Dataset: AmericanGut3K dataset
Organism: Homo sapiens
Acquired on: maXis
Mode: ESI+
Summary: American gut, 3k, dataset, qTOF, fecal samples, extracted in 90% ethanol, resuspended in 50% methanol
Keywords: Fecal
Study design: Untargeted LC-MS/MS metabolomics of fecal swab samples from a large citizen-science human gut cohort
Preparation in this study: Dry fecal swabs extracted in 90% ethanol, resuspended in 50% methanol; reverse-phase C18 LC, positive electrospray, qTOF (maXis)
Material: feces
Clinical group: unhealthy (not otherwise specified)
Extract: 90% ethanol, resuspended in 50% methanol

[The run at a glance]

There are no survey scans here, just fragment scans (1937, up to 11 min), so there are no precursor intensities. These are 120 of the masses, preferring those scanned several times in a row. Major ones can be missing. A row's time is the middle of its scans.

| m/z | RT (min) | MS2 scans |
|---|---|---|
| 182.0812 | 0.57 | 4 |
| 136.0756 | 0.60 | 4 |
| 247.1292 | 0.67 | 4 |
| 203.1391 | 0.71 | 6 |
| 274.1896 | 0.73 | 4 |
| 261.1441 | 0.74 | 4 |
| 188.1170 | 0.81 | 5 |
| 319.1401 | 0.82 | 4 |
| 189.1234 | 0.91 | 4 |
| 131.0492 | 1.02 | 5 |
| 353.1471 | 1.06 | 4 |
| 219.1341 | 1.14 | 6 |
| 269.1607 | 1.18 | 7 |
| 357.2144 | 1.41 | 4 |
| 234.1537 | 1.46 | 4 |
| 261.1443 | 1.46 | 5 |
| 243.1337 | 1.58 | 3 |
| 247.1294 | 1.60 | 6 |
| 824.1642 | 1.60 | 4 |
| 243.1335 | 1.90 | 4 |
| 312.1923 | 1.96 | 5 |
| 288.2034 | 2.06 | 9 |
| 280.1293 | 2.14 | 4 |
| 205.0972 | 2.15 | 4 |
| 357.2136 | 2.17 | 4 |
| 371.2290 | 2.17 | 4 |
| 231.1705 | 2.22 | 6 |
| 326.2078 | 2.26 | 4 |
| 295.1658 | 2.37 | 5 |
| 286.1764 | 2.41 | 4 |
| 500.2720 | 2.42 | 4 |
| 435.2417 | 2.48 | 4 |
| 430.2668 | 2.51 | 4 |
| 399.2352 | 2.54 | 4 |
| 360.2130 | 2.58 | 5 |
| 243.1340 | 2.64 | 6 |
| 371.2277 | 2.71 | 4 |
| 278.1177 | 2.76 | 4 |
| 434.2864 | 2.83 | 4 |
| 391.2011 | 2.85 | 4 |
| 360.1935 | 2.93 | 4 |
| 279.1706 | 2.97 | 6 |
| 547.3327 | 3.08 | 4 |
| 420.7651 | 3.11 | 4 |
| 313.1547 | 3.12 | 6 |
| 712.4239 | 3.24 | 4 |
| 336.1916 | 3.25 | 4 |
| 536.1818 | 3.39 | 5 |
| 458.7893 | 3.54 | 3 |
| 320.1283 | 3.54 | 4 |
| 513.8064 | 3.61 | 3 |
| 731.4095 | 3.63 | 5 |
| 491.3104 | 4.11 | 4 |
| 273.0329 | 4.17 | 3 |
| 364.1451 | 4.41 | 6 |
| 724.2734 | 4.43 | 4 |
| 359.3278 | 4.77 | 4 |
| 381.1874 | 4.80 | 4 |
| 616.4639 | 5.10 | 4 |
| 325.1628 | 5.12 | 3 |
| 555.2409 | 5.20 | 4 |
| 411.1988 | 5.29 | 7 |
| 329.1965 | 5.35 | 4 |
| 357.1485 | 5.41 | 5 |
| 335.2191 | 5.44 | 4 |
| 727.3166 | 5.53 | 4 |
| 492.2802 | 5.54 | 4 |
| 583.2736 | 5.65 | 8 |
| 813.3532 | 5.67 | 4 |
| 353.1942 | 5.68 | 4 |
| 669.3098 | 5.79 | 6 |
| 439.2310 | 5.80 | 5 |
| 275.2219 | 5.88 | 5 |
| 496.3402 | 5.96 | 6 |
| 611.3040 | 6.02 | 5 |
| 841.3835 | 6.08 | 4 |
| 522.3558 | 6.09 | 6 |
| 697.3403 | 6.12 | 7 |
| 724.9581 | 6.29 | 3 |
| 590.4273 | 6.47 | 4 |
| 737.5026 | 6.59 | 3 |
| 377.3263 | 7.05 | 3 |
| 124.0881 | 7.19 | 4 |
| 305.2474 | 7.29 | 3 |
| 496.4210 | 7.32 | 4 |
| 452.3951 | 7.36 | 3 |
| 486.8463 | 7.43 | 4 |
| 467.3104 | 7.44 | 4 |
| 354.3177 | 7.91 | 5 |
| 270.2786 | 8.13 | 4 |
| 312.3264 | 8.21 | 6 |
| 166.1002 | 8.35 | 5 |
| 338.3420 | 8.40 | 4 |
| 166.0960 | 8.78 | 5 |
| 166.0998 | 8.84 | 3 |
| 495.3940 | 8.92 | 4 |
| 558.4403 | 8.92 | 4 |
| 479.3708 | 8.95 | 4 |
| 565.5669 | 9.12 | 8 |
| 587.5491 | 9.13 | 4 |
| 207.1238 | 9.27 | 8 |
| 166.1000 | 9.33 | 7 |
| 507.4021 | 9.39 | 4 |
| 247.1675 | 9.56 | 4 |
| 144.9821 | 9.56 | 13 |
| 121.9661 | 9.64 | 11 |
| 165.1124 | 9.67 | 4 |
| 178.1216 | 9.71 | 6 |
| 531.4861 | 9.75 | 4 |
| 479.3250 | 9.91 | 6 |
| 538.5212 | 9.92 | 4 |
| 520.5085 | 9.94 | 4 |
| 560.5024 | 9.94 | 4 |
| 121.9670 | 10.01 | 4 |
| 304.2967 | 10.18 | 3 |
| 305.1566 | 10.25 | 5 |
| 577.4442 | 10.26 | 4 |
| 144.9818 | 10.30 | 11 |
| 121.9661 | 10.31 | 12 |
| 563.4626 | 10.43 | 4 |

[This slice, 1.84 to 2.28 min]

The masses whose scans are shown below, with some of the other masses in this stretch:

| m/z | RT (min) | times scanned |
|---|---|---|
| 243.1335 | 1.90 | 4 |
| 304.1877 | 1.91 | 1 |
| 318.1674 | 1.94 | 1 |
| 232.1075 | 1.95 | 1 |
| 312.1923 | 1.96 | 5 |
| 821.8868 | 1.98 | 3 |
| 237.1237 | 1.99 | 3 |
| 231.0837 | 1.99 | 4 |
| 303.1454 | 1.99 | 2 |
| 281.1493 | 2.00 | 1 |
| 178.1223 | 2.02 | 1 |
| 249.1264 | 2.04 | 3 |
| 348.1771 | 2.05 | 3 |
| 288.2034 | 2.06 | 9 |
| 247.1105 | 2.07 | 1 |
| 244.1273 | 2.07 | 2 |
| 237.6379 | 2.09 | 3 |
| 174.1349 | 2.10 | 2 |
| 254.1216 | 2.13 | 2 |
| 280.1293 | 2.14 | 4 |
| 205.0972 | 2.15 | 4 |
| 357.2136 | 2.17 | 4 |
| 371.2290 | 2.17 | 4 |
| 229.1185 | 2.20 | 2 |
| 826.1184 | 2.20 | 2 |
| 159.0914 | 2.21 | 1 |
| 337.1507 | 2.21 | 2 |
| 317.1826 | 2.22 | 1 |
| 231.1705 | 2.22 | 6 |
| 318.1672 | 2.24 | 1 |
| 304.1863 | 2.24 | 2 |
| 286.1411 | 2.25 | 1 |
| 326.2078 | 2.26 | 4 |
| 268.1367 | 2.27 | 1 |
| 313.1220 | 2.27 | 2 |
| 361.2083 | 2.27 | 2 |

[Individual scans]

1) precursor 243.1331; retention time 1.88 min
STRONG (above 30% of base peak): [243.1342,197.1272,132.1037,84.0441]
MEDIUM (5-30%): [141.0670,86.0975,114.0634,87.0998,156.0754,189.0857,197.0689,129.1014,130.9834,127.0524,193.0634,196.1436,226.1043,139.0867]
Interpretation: The ion is C11H19N2O4+. This scan alone may not settle the call.

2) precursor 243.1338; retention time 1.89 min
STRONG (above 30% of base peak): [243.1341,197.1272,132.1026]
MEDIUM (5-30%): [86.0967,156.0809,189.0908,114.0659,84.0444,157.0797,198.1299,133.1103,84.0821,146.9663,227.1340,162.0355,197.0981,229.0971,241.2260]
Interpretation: Likely formula C11H18N2O4 ([M+H]+, ion C11H19N2O4+).

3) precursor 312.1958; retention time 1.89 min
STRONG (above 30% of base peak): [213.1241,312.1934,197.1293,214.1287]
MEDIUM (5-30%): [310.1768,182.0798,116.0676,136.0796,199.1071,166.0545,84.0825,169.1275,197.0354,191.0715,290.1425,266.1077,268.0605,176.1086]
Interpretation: Ion formula probably C20H26NO2+. Much of the strong signal is not assigned to this ion.

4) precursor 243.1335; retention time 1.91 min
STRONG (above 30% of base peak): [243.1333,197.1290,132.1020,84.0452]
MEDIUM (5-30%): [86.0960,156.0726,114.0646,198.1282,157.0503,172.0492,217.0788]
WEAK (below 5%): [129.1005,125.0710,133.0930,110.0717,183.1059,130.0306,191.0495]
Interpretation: Likely formula C11H18N2O4 ([M+H]+, ion C11H19N2O4+). Class: Carboxylic acids and derivatives.
Ranked candidates for C11H18N2O4 [M+H]+:
  Pyroglutamylleucine, CC(C)CC(NC(=O)C1CCC(=O)N1)C(=O)O (0.38)
  PyroglutamylIsoleucine, CCC(C)C(NC(=O)C1CCC(=O)N1)C(=O)O (0.09)
  2-[(5-oxopyrrolidine-2-carbonyl)amino]hexanoic acid, CCCCC(NC(=O)C1CCC(=O)N1)C(=O)O (0.05)
  other (0.48)
Assigned peaks:
  243.1333 = C11H19N2O4+ precursor
  197.1290 = C10H17N2O2+ loss of CH2O2
  157.0503 = C7H9O4+ loss of C4H10N2
  132.1020 = C6H14NO2+
  125.0710 = C6H9N2O+
  86.0960 = C5H12N+
  84.0452 = C4H6NO+

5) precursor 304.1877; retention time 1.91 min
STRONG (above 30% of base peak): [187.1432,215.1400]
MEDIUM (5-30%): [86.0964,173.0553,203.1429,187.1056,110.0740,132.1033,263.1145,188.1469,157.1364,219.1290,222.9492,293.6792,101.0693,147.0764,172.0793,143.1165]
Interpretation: Fragments with one fitting formula: 173.0553 C6H9N2O4+, 147.0764 C5H11N2O3+, 86.0964 C5H12N+.

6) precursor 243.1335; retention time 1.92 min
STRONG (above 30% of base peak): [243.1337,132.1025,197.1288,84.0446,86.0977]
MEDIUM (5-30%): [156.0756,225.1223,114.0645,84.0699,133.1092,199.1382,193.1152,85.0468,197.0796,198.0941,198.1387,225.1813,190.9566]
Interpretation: Likely formula C11H18N2O4 ([M+H]+, ion C11H19N2O4+). Class: Carboxylic acids and derivatives.
Ranked candidates for C11H18N2O4 [M+H]+:
  Pyroglutamylleucine, CC(C)CC(NC(=O)C1CCC(=O)N1)C(=O)O (0.38)
  PyroglutamylIsoleucine, CCC(C)C(NC(=O)C1CCC(=O)N1)C(=O)O (0.06)
  CC=C(NC=O)C(=O)NC(CC(C)C)C(=O)O (in silico) (0.03)
  other (0.53)
Assigned peaks:
  243.1337 = C11H19N2O4+ precursor
  225.1223 = C11H17N2O3+ loss of H2O
  197.1288 = C10H17N2O2+ loss of CH2O2
  132.1025 = C6H14NO2+
  84.0446 = C4H6NO+

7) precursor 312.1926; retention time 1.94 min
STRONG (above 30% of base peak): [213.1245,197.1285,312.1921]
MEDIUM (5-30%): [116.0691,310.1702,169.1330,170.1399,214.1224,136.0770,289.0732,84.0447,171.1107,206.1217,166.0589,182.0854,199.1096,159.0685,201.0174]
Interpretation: Tentatively Val-pro-pro, CC(C)C(N)C(=O)N1CCCC1C(=O)N1CCCC1C(=O)O or a related isomer (C15H25N3O4, [M+H]+).
Assigned peaks:
  312.1921 = C15H26N3O4+ precursor
  214.1224 = C14H16NO+
  213.1245 = C10H17N2O3+ loss of C5H9NO
  197.1285 = C10H17N2O2+
  169.1330 = C9H17N2O+
  84.0447 = C4H6NO+

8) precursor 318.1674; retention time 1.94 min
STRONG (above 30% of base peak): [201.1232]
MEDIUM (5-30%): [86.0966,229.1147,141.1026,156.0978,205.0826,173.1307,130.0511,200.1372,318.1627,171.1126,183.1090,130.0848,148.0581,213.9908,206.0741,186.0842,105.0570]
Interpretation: Ion formula probably C13H24N3O6+. This scan alone may not settle the call.
Ranked candidates for C13H23N3O6 [M+H]+:
  Leu-Asp-Ala, CC(C)CC(N)C(=O)NC(CC(=O)O)C(=O)NC(C)C(=O)O (0.14)
  Ile-Asp-Ala, CCC(C)C(N)C(=O)NC(CC(=O)O)C(=O)NC(C)C(=O)O (0.05)
  Leu-Ala-Asp, CC(C)CC(N)C(=O)NC(C)C(=O)NC(CC(=O)O)C(=O)O (0.05)
  Ile-Ala-Asp, CCC(C)C(N)C(=O)NC(C)C(=O)NC(CC(=O)O)C(=O)O (0.04)
  other (0.72)
Assigned peaks:
  318.1627 = C13H24N3O6+ precursor
  205.0826 = C7H13N2O5+
  201.1232 = C9H17N2O3+
  171.1126 = C8H15N2O2+
  141.1026 = C7H13N2O+
  86.0966 = C5H12N+

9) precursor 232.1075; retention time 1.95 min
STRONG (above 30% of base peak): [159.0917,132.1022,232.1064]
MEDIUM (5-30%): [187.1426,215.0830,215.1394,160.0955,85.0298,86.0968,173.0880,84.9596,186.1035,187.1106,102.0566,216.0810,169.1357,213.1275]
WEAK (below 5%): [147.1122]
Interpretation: Likely formula C12H13N3O2 ([M+H]+, ion C12H14N3O2+).

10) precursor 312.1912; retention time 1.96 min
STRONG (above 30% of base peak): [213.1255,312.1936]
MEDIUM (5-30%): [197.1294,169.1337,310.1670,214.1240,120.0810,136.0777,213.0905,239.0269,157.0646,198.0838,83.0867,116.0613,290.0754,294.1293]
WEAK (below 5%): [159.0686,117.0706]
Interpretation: Likely Val-pro-pro, CC(C)C(N)C(=O)N1CCCC1C(=O)N1CCCC1C(=O)O or a close isomer (C15H25N3O4, [M+H]+).
Assigned peaks:
  312.1936 = C15H26N3O4+ precursor
  214.1240 = C14H16NO+
  213.1255 = C13H15N3+•
  197.1294 = C10H17N2O2+
  169.1337 = C9H17N2O+
  157.0646 = C11H9O+
  120.0810 = C8H10N+
  117.0706 = C9H9+

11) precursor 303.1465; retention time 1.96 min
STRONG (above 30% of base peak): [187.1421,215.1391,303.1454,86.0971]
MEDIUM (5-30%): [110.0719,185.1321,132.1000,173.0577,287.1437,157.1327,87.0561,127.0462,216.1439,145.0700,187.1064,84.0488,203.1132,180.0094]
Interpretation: Fragments with one fitting formula: 87.0561 C3H7N2O+, 86.0971 C5H12N+.

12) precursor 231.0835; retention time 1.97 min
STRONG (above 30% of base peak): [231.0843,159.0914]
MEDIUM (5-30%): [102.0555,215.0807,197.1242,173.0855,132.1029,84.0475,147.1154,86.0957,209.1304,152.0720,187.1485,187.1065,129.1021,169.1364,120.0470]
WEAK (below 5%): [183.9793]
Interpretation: Ion formula probably C8H16NaO6+. This ion alone may not settle the call. Much of the strong signal is not assigned to this ion.

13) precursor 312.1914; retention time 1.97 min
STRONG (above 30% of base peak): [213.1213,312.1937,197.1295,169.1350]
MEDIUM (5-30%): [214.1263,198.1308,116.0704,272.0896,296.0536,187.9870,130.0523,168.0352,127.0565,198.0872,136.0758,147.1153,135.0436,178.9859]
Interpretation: Ion formula probably C15H26N3O4+. This scan alone may not settle the call.

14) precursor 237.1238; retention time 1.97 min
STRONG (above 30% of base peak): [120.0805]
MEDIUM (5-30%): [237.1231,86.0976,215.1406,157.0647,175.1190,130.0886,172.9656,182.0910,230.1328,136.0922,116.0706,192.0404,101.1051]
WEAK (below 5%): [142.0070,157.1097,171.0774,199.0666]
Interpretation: Likely formula C12H16N2O3 ([M+H]+, ion C12H17N2O3+).
Assigned peaks:
  237.1231 = C12H17N2O3+ precursor
  171.0774 = C7H11N2O3+ loss of C5H6
  157.0647 = C11H9O+
  120.0805 = C8H10N+
  116.0706 = C5H10NO2+

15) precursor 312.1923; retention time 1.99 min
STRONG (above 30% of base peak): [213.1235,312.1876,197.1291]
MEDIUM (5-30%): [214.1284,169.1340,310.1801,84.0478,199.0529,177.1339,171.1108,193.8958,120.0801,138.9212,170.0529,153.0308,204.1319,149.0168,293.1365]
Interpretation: Tentatively Val-pro-pro, CC(C)C(N)C(=O)N1CCCC1C(=O)N1CCCC1C(=O)O or a related isomer (C15H25N3O4, [M+H]+).
Assigned peaks:
  213.1235 = C10H17N2O3+ loss of C5H9NO
  197.1291 = C10H17N2O2+
  169.1340 = C9H17N2O+
  120.0801 = C8H10N+

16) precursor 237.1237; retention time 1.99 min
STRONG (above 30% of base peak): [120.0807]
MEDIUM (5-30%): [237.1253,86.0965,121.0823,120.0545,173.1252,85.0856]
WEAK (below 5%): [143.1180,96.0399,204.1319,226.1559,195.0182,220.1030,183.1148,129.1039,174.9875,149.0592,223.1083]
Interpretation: Likely formula C12H16N2O3 ([M+H]+, ion C12H17N2O3+). This scan alone may not settle the call.
Assigned peaks:
  237.1253 = C12H17N2O3+ precursor
  120.0807 = C8H10N+
  86.0965 = C5H12N+

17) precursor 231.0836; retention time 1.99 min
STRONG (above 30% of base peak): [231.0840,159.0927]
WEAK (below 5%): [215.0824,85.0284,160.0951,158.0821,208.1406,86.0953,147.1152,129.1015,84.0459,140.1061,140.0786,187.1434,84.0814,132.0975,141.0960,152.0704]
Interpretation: Unknown.

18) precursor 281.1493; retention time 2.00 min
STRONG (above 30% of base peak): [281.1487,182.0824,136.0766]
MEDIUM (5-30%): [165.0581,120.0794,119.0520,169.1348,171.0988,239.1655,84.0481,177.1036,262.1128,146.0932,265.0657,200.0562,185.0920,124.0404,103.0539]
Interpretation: Ion formula probably C14H21N2O4+.
Ranked candidates for C14H20N2O4 [M+H]+:
  2-(5-aminopentanoylamino)-3-(4-hydroxyphenyl)propanoic acid, NCCCCC(=O)NC(Cc1ccc(O)cc1)C(=O)O (0.15)
  CCCC(N)C(=O)NC(Cc1ccc(O)cc1)C(=O)O (0.06)
  CCNCCC(=O)NC(Cc1ccc(O)cc1)C(=O)O (0.06)
  Val-Tyr, CC(C)C(N)C(=O)NC(Cc1ccc(O)cc1)C(=O)O (0.04)
  2-(3-aminopentanoylamino)-3-(4-hydroxyphenyl)propanoic acid, CCC(N)CC(=O)NC(Cc1ccc(O)cc1)C(=O)O (0.04)
  other (0.65)
Assigned peaks:
  281.1487 = C14H21N2O4+ precursor
  185.0920 = C8H13N2O3+ loss of C6H8O
  182.0824 = C9H12NO3+ loss of C5H9NO
  169.1348 = C9H17N2O+
  165.0581 = C12H7N+•
  136.0766 = C8H10NO+
  124.0404 = C6H6NO2+
  103.0539 = C8H7+

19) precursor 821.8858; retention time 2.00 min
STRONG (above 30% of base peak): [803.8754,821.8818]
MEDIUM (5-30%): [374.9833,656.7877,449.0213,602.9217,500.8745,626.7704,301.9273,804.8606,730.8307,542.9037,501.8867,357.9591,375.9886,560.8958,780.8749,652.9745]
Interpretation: Losses from the precursor: NH3 to 804.8606, H2O to 803.8754.

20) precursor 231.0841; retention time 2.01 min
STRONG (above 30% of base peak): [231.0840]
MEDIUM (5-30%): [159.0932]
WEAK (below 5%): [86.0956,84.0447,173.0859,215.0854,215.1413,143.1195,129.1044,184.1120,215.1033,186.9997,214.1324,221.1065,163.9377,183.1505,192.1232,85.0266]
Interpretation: Fragments with one fitting formula: 84.0447 C4H6NO+.

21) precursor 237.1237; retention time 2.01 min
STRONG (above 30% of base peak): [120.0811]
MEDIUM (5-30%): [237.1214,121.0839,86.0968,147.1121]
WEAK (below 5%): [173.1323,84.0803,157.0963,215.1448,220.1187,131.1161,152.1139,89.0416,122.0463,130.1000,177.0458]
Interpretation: Likely formula C12H16N2O3 ([M+H]+, ion C12H17N2O3+).
Assigned peaks:
  237.1214 = C12H17N2O3+ precursor
  120.0811 = C8H10N+
  86.0968 = C5H12N+

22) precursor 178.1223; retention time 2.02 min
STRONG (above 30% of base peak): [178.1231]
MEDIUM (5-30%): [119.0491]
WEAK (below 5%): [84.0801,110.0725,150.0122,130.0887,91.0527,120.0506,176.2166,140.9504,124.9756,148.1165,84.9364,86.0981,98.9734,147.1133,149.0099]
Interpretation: Likely formula C11H15NO ([M+H]+, ion C11H16NO+).

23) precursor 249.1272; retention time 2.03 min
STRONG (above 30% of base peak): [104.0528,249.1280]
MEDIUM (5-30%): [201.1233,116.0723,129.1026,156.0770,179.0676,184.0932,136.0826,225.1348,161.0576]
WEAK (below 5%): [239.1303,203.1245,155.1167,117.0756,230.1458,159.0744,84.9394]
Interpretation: Likely formula C10H20N2O3S ([M+H]+, ion C10H21N2O3S+).
Ranked candidates for C10H20N2O3S [M+H]+:
  met-val, CSCCC(N)C(=O)NC(C(=O)O)C(C)C (0.22)
  other (0.78)
Assigned peaks:
  249.1280 = C10H21N2O3S+ precursor
  201.1233 = C9H17N2O3+ loss of CH4S
  129.1026 = C6H13N2O+
  104.0528 = C4H10NS+

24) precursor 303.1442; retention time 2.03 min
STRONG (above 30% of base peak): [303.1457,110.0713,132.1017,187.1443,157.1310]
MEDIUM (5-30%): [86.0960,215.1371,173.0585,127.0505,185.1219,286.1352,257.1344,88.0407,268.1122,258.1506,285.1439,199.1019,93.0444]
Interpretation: Fragments with one fitting formula: 93.0444 C5H5N2+, 86.0960 C5H12N+.

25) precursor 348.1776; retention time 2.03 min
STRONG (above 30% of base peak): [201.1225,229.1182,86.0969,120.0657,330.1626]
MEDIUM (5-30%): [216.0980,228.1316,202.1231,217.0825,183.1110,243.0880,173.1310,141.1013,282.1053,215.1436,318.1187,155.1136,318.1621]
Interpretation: Ion formula probably C14H26N3O7+.
Ranked candidates for C14H25N3O7 [M+H]+:
  Asp-Ile-Thr, CCC(C)C(NC(=O)C(N)CC(=O)O)C(=O)NC(C(=O)O)C(C)O (0.15)
  Asp-Leu-Thr, CC(C)CC(NC(=O)C(N)CC(=O)O)C(=O)NC(C(=O)O)C(C)O (0.11)
  Ile-Asp-Thr, CCC(C)C(N)C(=O)NC(CC(=O)O)C(=O)NC(C(=O)O)C(C)O (0.05)
  other (0.69)
Assigned peaks:
  243.0880 = C11H15O6+
  229.1182 = C10H17N2O4+
  217.0825 = C8H13N2O5+
  216.0980 = C8H14N3O4+
  201.1225 = C9H17N2O3+
  120.0657 = C4H10NO3+
  86.0969 = C5H12N+

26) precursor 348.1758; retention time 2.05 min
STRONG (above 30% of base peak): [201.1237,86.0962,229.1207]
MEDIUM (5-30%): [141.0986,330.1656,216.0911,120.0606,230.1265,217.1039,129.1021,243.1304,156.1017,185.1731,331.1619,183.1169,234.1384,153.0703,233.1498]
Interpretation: Ion formula probably C14H26N3O7+.
Ranked candidates for C14H25N3O7 [M+H]+:
  Asp-Leu-Thr, CC(C)CC(NC(=O)C(N)CC(=O)O)C(=O)NC(C(=O)O)C(C)O (0.14)
  Asp-Ile-Thr, CCC(C)C(NC(=O)C(N)CC(=O)O)C(=O)NC(C(=O)O)C(C)O (0.08)
  Ile-Asp-Thr, CCC(C)C(N)C(=O)NC(CC(=O)O)C(=O)NC(C(=O)O)C(C)O (0.06)
  Leu-Asp-Thr, CC(C)CC(N)C(=O)NC(CC(=O)O)C(=O)NC(C(=O)O)C(C)O (0.04)
  other (0.68)
Assigned peaks:
  330.1656 = C14H24N3O6+ loss of H2O
  233.1498 = C10H21N2O4+
  229.1207 = C13H15N3O+•
  201.1237 = C9H17N2O3+
  156.1017 = C8H14NO2+
  153.0703 = C12H9+
  129.1021 = C6H13N2O+
  86.0962 = C5H12N+

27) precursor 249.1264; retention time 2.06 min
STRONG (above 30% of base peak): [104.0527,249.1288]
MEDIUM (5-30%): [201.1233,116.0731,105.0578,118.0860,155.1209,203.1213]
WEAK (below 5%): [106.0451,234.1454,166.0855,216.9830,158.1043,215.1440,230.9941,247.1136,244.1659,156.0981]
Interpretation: Tentatively met-val, CSCCC(N)C(=O)NC(C(=O)O)C(C)C or a related isomer (C10H20N2O3S, [M+H]+). Class: Carboxylic acids and derivatives.
Ranked candidates for C10H20N2O3S [M+H]+:
  met-val, CSCCC(N)C(=O)NC(C(=O)O)C(C)C (0.41)
  other (0.59)
Assigned peaks:
  249.1288 = C10H21N2O3S+ precursor
  203.1213 = C9H19N2OS+ loss of CH2O2
  201.1233 = C9H17N2O3+ loss of CH4S
  118.0860 = C5H12NO2+
  104.0527 = C4H10NS+

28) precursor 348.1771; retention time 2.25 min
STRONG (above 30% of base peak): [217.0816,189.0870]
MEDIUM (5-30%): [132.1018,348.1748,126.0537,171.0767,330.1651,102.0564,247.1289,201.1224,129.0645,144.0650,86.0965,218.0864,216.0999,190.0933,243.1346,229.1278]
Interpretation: Likely formula C14H25N3O7 ([M+H]+, ion C14H26N3O7+).
Assigned peaks:
  348.1748 = C14H26N3O7+ precursor
  330.1651 = C14H24N3O6+ loss of H2O
  247.1289 = C10H19N2O5+
  243.1346 = C11H19N2O4+
  217.0816 = C8H13N2O5+
  201.1224 = C9H17N2O3+
  189.0870 = C7H13N2O4+
  171.0767 = C7H11N2O3+
  144.0650 = C6H10NO3+
  132.1018 = C6H14NO2+
  86.0965 = C5H12N+

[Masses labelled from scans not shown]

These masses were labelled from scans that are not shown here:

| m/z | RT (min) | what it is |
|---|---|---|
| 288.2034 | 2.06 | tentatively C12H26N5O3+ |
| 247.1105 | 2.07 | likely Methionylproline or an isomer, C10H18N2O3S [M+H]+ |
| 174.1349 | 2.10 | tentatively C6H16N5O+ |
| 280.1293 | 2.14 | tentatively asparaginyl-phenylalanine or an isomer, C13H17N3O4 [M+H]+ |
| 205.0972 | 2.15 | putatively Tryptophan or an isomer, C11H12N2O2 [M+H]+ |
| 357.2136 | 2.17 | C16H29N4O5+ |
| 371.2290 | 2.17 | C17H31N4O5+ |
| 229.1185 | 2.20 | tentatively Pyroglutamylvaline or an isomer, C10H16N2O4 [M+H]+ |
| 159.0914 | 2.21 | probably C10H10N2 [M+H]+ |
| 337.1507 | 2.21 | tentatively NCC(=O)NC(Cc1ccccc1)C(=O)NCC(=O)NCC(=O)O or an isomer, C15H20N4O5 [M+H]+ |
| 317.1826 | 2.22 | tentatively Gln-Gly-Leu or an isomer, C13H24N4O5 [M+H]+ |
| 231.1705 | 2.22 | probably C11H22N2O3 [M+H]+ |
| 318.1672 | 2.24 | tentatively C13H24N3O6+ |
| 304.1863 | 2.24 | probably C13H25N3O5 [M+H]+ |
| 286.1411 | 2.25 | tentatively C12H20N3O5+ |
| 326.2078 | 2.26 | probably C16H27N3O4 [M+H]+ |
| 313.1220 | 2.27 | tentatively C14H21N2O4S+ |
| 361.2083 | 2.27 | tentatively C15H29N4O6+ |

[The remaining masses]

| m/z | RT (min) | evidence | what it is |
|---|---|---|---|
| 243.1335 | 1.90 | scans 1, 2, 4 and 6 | probably C11H18N2O4 [M+H]+ |
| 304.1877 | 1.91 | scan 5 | unknown |
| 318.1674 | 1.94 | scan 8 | tentatively C13H24N3O6+ |
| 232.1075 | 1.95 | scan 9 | probably C12H13N3O2 [M+H]+ |
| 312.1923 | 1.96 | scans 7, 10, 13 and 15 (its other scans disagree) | likely Val-pro-pro or an isomer, C15H25N3O4 [M+H]+ |
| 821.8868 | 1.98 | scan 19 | unknown |
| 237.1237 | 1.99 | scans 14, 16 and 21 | probably C12H16N2O3 [M+H]+ |
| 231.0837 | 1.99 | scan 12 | tentatively C8H16NaO6+ (the spectrum may be mixed) |
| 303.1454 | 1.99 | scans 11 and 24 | unknown |
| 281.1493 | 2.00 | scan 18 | tentatively C14H21N2O4+ |
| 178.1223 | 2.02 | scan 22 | probably C11H15NO [M+H]+ |
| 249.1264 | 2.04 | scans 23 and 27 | tentatively met-val or an isomer, C10H20N2O3S [M+H]+ |
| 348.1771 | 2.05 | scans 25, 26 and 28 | probably C14H25N3O7 [M+H]+ |
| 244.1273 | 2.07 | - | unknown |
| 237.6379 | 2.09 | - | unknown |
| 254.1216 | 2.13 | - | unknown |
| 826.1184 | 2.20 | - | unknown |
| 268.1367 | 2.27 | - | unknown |